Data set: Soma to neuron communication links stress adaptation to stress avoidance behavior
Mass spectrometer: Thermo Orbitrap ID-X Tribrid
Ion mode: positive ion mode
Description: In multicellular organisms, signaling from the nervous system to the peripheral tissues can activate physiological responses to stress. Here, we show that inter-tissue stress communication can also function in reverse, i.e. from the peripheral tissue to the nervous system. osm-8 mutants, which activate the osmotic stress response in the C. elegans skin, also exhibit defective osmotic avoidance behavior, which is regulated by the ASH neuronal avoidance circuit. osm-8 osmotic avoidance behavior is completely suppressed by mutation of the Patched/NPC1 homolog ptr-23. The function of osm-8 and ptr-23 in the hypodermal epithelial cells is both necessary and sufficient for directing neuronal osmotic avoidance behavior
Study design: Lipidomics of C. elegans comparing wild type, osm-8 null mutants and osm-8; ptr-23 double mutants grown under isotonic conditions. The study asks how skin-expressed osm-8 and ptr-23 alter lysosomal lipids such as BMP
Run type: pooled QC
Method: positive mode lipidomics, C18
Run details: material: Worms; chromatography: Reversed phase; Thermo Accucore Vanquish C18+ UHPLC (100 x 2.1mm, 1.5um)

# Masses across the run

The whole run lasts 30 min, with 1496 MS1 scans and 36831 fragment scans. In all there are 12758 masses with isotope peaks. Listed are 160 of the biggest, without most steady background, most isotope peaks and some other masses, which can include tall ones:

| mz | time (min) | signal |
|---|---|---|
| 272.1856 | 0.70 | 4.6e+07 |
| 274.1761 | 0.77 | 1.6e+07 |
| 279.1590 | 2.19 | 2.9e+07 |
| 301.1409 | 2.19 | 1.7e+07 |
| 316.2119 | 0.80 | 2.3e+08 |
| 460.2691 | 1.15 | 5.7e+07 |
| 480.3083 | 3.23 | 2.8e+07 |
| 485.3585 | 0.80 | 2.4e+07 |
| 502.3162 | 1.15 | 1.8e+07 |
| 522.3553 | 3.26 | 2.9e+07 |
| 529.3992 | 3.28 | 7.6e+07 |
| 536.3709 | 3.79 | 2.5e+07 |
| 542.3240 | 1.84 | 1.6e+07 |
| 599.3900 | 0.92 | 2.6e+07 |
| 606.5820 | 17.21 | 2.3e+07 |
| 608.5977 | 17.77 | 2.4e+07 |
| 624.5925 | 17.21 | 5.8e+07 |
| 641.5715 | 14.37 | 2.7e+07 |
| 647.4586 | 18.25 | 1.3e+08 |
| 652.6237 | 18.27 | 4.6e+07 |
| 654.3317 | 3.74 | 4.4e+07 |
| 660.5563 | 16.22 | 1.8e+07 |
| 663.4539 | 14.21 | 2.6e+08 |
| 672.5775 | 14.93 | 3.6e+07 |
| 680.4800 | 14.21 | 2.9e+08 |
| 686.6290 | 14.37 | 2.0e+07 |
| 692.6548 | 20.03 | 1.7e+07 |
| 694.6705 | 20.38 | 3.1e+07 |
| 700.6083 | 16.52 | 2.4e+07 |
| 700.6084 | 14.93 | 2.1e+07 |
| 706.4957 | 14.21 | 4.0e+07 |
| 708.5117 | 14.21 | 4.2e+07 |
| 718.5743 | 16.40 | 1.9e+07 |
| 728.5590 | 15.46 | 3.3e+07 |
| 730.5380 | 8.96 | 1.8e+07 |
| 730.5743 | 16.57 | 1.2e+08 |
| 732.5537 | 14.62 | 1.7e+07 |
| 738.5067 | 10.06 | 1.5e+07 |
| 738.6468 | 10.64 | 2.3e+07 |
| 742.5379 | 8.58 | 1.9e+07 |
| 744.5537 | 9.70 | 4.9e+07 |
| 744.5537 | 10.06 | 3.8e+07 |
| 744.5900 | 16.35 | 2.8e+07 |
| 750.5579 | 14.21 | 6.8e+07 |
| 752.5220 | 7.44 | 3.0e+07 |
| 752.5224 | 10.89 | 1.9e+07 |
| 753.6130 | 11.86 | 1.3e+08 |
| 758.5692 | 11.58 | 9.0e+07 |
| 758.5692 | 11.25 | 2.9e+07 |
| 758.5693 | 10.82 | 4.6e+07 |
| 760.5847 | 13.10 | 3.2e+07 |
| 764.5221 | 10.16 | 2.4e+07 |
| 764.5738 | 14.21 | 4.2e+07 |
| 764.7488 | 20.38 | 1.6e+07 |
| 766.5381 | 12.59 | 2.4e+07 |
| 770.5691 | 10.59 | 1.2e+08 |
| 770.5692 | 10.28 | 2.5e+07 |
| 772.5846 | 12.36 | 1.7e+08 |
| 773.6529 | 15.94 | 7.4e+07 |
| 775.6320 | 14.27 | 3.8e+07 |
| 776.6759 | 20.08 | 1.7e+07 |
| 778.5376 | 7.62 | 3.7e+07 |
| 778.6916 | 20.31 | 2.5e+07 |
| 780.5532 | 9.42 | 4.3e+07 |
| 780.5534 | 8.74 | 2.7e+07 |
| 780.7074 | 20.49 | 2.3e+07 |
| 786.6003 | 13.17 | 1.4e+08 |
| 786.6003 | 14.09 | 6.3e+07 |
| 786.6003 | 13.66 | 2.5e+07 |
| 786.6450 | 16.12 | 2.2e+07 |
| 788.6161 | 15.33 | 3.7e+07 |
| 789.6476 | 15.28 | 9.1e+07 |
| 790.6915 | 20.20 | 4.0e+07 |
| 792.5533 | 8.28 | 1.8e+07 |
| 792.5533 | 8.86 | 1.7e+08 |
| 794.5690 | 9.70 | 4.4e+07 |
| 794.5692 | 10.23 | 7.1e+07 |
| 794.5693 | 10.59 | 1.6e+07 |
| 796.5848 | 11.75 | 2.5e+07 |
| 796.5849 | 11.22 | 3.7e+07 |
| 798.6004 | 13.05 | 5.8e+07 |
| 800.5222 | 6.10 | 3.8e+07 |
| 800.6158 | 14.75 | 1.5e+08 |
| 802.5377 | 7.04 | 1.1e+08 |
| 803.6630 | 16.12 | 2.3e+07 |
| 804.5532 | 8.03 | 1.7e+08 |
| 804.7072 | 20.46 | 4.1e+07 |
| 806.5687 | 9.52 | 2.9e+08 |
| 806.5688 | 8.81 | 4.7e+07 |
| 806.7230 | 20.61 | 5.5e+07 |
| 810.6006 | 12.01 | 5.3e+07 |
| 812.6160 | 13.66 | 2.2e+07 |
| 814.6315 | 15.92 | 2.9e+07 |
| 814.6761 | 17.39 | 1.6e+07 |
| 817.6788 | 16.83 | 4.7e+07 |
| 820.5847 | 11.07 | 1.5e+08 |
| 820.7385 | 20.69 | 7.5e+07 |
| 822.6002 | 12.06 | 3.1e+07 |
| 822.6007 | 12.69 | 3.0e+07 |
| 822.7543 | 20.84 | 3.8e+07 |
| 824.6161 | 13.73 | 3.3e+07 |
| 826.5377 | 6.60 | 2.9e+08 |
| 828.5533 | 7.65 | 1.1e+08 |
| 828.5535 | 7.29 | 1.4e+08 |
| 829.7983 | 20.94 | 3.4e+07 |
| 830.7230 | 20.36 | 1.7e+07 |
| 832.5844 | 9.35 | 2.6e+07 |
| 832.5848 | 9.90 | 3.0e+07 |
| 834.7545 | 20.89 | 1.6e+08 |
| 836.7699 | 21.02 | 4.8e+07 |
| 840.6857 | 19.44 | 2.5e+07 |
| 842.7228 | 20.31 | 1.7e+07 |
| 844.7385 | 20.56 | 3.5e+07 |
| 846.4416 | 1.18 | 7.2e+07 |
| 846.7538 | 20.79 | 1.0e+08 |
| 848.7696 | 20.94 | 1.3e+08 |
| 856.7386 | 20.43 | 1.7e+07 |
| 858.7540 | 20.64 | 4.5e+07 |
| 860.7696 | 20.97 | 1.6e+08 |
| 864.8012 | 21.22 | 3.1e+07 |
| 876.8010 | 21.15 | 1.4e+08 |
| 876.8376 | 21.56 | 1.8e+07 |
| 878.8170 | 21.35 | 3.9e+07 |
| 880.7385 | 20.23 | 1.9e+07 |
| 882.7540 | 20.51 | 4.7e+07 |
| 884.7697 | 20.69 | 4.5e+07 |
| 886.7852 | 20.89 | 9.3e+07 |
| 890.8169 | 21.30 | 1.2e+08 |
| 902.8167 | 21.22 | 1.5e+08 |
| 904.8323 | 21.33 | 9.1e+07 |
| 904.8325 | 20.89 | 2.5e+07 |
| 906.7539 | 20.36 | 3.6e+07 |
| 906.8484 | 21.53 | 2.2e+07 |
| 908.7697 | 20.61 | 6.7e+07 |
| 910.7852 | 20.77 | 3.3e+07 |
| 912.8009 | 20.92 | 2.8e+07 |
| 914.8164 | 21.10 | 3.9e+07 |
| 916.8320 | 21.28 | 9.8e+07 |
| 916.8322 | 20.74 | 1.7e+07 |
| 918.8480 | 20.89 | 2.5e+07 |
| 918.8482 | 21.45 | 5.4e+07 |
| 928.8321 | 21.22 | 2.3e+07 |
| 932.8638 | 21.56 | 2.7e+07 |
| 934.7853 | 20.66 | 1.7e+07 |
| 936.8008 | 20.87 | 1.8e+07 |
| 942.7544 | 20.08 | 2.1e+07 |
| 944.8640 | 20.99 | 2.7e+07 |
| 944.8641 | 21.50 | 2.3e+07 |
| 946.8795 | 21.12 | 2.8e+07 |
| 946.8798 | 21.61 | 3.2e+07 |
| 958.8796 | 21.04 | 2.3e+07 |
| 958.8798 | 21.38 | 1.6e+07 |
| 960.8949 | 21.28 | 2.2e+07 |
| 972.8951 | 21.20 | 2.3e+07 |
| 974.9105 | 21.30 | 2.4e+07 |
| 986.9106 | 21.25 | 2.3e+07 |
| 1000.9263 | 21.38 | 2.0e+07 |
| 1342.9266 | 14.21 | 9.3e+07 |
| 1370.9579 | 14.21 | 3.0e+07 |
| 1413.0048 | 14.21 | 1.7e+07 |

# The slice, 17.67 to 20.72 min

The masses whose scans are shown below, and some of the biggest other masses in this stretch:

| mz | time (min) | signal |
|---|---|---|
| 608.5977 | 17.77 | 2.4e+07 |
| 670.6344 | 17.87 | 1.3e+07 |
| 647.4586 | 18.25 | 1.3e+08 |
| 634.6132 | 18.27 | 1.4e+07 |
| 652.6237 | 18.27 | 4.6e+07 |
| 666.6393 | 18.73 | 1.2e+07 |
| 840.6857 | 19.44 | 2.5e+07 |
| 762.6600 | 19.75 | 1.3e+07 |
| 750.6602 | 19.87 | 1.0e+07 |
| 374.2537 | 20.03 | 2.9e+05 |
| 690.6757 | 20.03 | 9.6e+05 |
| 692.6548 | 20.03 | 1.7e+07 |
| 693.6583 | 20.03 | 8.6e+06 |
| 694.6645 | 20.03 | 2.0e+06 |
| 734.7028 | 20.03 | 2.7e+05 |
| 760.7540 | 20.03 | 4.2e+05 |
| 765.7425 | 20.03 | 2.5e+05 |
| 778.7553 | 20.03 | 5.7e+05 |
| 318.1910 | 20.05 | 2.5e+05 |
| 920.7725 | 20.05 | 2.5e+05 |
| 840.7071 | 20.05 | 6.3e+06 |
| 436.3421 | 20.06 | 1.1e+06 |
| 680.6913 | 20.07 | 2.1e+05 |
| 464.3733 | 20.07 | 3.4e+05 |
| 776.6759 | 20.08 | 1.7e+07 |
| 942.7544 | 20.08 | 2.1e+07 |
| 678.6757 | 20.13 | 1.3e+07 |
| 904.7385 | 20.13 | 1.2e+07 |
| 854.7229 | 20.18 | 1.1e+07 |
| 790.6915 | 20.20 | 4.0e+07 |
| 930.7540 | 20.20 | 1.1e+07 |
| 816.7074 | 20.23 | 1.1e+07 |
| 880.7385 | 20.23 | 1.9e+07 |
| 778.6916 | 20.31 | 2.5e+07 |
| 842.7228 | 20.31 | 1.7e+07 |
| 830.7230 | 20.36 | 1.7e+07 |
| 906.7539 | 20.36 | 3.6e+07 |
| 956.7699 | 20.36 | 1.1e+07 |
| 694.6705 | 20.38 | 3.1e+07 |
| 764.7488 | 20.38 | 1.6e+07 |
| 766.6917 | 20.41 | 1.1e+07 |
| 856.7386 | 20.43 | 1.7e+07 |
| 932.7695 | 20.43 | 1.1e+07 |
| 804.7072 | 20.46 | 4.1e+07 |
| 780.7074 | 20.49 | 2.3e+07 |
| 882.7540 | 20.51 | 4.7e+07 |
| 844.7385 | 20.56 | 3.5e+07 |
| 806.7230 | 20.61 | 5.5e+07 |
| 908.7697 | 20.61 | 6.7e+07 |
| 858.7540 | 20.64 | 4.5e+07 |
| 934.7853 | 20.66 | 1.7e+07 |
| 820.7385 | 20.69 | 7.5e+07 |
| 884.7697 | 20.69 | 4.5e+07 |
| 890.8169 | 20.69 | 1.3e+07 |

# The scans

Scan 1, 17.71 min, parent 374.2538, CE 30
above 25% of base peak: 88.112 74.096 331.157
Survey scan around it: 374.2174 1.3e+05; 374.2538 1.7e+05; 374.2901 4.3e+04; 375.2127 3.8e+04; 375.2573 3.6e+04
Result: Tentative composition C19H36NO6+. This scan alone may not settle the call. The spectrum may be mixed.
Peaks:
- 74.096 = C4H12N+
- 88.112 = C5H14N+

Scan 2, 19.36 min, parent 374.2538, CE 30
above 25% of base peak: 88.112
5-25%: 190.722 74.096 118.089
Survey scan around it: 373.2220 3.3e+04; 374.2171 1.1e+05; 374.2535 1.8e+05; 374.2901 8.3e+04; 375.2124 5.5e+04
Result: Tentative composition C19H36NO6+. This scan alone may not settle the call. The spectrum may be mixed.
Peaks:
- 74.096 = C4H12N+
- 88.112 = C5H14N+

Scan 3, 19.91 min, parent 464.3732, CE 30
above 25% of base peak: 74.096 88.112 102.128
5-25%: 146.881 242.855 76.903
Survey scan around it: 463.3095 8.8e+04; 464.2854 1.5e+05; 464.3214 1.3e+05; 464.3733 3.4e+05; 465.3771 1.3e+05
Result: Ion formula C28H50NO4+; adduct and structure open.
Peaks:
- 74.096 = C4H12N+
- 88.112 = C5H14N+
- 102.128 = C6H16N+

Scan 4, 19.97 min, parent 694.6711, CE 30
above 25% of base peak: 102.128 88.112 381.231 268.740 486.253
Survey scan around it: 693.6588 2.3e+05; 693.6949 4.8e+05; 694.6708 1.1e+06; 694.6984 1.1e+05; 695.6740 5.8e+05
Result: Tentative composition C44H88NO4+. This scan alone may not settle the call.

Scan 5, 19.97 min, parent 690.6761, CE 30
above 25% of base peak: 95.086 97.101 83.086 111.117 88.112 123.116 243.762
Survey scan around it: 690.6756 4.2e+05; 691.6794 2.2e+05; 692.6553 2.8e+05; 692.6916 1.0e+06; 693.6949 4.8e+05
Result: Formula only (level 4): ion C45H88NO3+; adduct uncertain.
Peaks:
- 83.086 = C6H11+
- 95.086 = C7H11+
- 97.101 = C7H13+
- 111.117 = C8H15+
- 123.116 = C9H15+

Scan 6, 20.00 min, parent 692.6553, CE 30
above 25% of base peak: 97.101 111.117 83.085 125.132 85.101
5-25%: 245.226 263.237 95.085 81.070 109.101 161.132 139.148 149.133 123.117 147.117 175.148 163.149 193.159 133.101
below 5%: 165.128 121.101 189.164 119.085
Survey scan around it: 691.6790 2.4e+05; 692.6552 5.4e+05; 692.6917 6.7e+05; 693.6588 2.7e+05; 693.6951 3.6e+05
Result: Likely formula C44H82O4 ([M+NH4]+, ion C44H86NO4+). The spectrum may be mixed.
Peaks:
- 81.070 = C6H9+
- 83.085 = C6H11+
- 85.101 = C6H13+
- 95.085 = C7H11+
- 97.101 = C7H13+
- 109.101 = C8H13+
- 111.117 = C8H15+
- 119.085 = C9H11+
- 121.101 = C9H13+
- 123.117 = C9H15+
- 125.132 = C9H17+
- 133.101 = C10H13+
- 139.148 = C10H19+
- 147.117 = C11H15+
- 149.133 = C11H17+
- 161.132 = C12H17+
- 165.128 = C11H17O+
- 175.148 = C13H19+
- 189.164 = C14H21+
- 245.226 = C18H29+
- 263.237 = C18H31O+

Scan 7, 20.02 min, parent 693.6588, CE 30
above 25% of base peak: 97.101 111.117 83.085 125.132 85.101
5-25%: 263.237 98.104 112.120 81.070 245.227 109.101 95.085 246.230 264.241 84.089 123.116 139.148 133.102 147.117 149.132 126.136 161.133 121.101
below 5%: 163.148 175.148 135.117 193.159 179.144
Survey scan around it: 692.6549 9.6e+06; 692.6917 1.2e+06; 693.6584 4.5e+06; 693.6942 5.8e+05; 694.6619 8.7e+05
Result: Tentative composition C44H86NO4+. The selected precursor is its M+1 isotope peak.

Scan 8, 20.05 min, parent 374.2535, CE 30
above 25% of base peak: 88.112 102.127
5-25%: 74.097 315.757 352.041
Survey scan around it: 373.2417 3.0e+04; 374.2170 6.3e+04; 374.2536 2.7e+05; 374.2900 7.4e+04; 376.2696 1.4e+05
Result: Tentative composition C19H36NO6+.
Peaks:
- 74.097 = C4H12N+
- 88.112 = C5H14N+
- 102.127 = C6H16N+

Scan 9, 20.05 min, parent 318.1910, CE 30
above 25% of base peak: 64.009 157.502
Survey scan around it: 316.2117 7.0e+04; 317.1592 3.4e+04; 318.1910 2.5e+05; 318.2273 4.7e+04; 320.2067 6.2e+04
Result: Tentative composition C15H28NO6+. This scan alone may not settle the call. Much of the strong signal is not assigned to this ion.

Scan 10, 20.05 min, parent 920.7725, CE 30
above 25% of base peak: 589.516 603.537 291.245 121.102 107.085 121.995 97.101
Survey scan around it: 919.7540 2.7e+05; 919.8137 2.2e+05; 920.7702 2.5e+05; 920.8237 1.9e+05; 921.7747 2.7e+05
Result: Ion formula C59H102NO6+; adduct and structure open. This scan alone may not settle the call.
Peaks:
- 97.101 = C7H13+
- 107.085 = C8H11+
- 589.516 = C38H69O4+
- 603.537 = C42H69NO+•

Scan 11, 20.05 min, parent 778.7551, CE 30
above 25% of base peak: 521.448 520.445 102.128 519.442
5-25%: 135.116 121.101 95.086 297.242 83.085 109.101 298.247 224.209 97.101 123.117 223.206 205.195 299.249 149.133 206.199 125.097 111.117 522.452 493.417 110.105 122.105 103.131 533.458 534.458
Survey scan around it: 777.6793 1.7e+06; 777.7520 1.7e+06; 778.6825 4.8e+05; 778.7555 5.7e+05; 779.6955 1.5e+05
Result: Fragments with one fitting formula: 149.133 C11H17+, 135.116 C10H15+, 123.117 C9H15+, 121.101 C9H13+, 111.117 C8H15+, 109.101 C8H13+, 102.128 C6H16N+, 97.101 C7H13+, 95.086 C7H11+, 83.085 C6H11+. Formula: undetermined. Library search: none.

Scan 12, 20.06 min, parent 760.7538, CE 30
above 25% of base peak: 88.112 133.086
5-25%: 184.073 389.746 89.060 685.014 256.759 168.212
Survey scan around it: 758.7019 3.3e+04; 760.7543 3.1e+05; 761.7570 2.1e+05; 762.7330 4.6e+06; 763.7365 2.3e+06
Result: Fragments with one fitting formula: 133.086 C6H13O3+, 88.112 C5H14N+. Often a marker: 133.086 (polyethylene glycol unit); isomers are possible. Formula: undetermined. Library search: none.

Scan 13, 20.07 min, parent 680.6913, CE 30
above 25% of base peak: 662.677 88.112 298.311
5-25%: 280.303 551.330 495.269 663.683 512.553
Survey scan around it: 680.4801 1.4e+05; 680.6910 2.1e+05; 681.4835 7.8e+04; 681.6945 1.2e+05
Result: Ion formula C44H90NO3+; adduct and structure open. This scan alone may not settle the call. The spectrum may be mixed.

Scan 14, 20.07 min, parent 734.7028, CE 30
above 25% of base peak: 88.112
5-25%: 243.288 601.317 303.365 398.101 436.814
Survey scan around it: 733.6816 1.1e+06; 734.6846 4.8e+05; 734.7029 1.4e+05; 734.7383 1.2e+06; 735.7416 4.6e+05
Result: Fragments with one fitting formula: 88.112 C5H14N+. Formula candidates: C47H92NO4+ 0.34. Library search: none. The spectrum may be mixed.

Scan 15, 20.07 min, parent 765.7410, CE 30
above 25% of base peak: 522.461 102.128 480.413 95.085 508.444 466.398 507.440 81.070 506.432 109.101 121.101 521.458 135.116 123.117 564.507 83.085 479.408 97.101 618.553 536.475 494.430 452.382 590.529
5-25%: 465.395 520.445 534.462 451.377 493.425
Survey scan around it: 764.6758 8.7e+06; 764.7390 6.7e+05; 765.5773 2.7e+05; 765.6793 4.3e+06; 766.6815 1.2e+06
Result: Fragments with one fitting formula: 135.116 C10H15+, 123.117 C9H15+, 121.101 C9H13+, 109.101 C8H13+, 102.128 C6H16N+, 97.101 C7H13+, 95.085 C7H11+, 83.085 C6H11+, 81.070 C6H9+. Formula: undetermined. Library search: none. The spectrum may be mixed.

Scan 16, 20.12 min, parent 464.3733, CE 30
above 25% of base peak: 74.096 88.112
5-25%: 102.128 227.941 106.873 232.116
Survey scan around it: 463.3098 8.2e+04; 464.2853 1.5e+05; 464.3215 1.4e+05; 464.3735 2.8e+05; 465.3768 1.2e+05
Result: Ion formula C28H50NO4+; adduct and structure open.
Peaks:
- 74.096 = C4H12N+
- 88.112 = C5H14N+
- 102.128 = C6H16N+

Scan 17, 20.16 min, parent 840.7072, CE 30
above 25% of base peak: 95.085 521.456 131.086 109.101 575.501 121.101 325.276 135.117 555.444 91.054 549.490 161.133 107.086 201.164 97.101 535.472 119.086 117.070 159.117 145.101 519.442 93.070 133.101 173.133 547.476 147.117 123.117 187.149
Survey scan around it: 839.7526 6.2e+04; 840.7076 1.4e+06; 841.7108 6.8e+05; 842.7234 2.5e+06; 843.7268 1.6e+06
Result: Ion formula C53H94NO6+; adduct and structure open.
Peaks:
- 91.054 = C7H7+
- 93.070 = C7H9+
- 95.085 = C7H11+
- 97.101 = C7H13+
- 107.086 = C8H11+
- 109.101 = C8H13+
- 117.070 = C9H9+
- 119.086 = C9H11+
- 121.101 = C9H13+
- 123.117 = C9H15+
- 131.086 = C10H11+
- 133.101 = C10H13+
- 135.117 = C10H15+
- 145.101 = C11H13+
- 147.117 = C11H15+
- 159.117 = C12H15+
- 161.133 = C12H17+
- 173.133 = C13H17+
- 187.149 = C14H19+
- 201.164 = C15H21+
- 325.276 = C23H35N+•
- 519.442 = C36H57NO+•
- 521.456 = C33H61O4+
- 535.472 = C34H63O4+
- 547.476 = C38H61NO+•
- 549.490 = C38H63NO+•
- 575.501 = C37H67O4+

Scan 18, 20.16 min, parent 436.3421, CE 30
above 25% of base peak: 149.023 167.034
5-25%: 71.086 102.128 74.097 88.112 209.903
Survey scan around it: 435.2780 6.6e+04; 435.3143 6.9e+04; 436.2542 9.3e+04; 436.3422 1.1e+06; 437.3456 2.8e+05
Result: Likely formula C26H42O4 ([M+NH4]+, ion C26H46NO4+). Class: Benzene and substituted derivatives.
Peaks:
- 71.086 = C5H11+
- 149.023 = C8H5O3+
- 167.034 = C8H7O4+
Chance of each structure for C26H42O4 [M+NH4]+:
- Dinonyl phthalate, CCCCCCCCCOC(=O)c1ccccc1C(=O)OCCCCCCCCC: 0.11
- Octyl decyl phthalate, CCCCCCCCCCOC(=O)c1ccccc1C(=O)OCCCCCCCC: 0.05
- 1-O-heptyl 2-O-undecyl benzene-1,2-dicarboxylate, CCCCCCCCCCCOC(=O)c1ccccc1C(=O)OCCCCCCC: 0.04
- bis(2-ethylheptyl) benzene-1,2-dicarboxylate, CCCCCC(CC)COC(=O)c1ccccc1C(=O)OCC(CC)CCCCC: 0.03
- none of these: 0.77

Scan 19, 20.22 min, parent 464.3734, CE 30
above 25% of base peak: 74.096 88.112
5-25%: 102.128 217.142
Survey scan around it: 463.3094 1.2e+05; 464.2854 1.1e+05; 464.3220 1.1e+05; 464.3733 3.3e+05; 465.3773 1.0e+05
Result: Ion formula C28H50NO4+; adduct and structure open.
Peaks:
- 74.096 = C4H12N+
- 88.112 = C5H14N+
- 102.128 = C6H16N+
- 217.142 = C11H21O4+

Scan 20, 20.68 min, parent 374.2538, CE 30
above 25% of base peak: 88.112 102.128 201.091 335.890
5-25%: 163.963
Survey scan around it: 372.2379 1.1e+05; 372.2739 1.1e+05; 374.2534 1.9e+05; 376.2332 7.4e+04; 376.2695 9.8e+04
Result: Tentative composition C19H36NO6+. This scan alone may not settle the call.
Peaks:
- 88.112 = C5H14N+
- 102.128 = C6H16N+
- 201.091 = C13H13O2+

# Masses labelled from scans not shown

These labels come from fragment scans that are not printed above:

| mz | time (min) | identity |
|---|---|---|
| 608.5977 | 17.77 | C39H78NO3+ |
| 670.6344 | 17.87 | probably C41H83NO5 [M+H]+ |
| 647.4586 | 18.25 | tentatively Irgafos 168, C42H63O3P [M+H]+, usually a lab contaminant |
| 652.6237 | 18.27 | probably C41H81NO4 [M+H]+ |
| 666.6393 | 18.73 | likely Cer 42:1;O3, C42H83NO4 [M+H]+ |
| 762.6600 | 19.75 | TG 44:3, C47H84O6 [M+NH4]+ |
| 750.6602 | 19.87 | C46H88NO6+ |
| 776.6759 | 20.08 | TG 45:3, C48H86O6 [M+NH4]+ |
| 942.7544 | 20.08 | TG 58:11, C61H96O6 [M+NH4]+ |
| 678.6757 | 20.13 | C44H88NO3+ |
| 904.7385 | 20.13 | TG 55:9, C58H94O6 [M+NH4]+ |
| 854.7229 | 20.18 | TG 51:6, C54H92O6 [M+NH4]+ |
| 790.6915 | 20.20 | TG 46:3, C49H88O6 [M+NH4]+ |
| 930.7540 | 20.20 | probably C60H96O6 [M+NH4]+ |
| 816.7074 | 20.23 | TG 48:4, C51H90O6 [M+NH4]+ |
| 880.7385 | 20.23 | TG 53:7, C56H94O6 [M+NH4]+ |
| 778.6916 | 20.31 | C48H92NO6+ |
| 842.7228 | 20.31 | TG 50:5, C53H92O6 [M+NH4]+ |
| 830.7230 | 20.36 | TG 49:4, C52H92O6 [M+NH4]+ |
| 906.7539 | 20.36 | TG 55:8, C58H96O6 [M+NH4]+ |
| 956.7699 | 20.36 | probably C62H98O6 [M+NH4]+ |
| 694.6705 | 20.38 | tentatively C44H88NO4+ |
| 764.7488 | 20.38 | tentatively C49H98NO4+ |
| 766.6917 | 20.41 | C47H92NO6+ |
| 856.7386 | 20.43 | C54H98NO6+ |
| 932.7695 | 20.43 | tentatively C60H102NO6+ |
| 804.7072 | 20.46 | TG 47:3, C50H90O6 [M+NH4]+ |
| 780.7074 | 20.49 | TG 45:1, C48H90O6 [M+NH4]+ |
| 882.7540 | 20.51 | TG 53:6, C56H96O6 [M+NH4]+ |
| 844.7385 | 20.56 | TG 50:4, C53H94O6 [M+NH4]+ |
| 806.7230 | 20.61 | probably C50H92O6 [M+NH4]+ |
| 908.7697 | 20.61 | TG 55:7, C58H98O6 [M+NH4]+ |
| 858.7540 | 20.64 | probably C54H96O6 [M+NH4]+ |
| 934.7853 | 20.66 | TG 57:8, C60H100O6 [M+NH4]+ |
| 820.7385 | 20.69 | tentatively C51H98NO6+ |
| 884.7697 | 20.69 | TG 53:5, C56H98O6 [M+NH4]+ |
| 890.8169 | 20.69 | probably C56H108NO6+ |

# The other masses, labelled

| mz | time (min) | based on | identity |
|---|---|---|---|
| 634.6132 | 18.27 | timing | probably [M+H-H2O]+ of the molecule that gives 652.6237 (C41H81NO4) |
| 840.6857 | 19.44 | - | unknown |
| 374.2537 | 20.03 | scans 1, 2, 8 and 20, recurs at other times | tentatively C19H36NO6+ (the spectrum may be mixed) (perhaps background, or a peak's tail) |
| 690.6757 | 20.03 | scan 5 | C45H88NO3+ |
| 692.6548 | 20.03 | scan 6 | probably C44H82O4 [M+NH4]+ (the spectrum may be mixed) |
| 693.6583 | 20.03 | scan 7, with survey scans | probably an isotope peak of 692.6548 |
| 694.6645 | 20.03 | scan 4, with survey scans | probably an isotope peak of 692.6548, and not the ion that its scan alone suggests |
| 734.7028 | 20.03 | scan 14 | unknown |
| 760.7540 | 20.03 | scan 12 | unknown |
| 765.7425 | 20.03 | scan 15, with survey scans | probably an isotope peak of 762.7331 |
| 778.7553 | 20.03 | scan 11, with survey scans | probably an isotope peak of 776.7487 |
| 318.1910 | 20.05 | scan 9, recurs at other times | tentatively C15H28NO6+ (the spectrum may be mixed) (perhaps background, or a peak's tail) |
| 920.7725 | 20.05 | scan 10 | probably C59H102NO6+ |
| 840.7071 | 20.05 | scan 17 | C53H94NO6+ |
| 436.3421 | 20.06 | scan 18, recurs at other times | probably C26H42O4 [M+NH4]+ (perhaps background, or a peak's tail) |
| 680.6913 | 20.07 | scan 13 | probably C44H90NO3+ (the spectrum may be mixed) |
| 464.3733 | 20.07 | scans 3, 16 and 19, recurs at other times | C28H50NO4+ (perhaps background, or a peak's tail) |

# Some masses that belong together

- At 18.27 min, 2 masses probably come from one molecule, C41H81NO4: 652.6237 [M+H]+ and 634.6132 [M+H-H2O]+.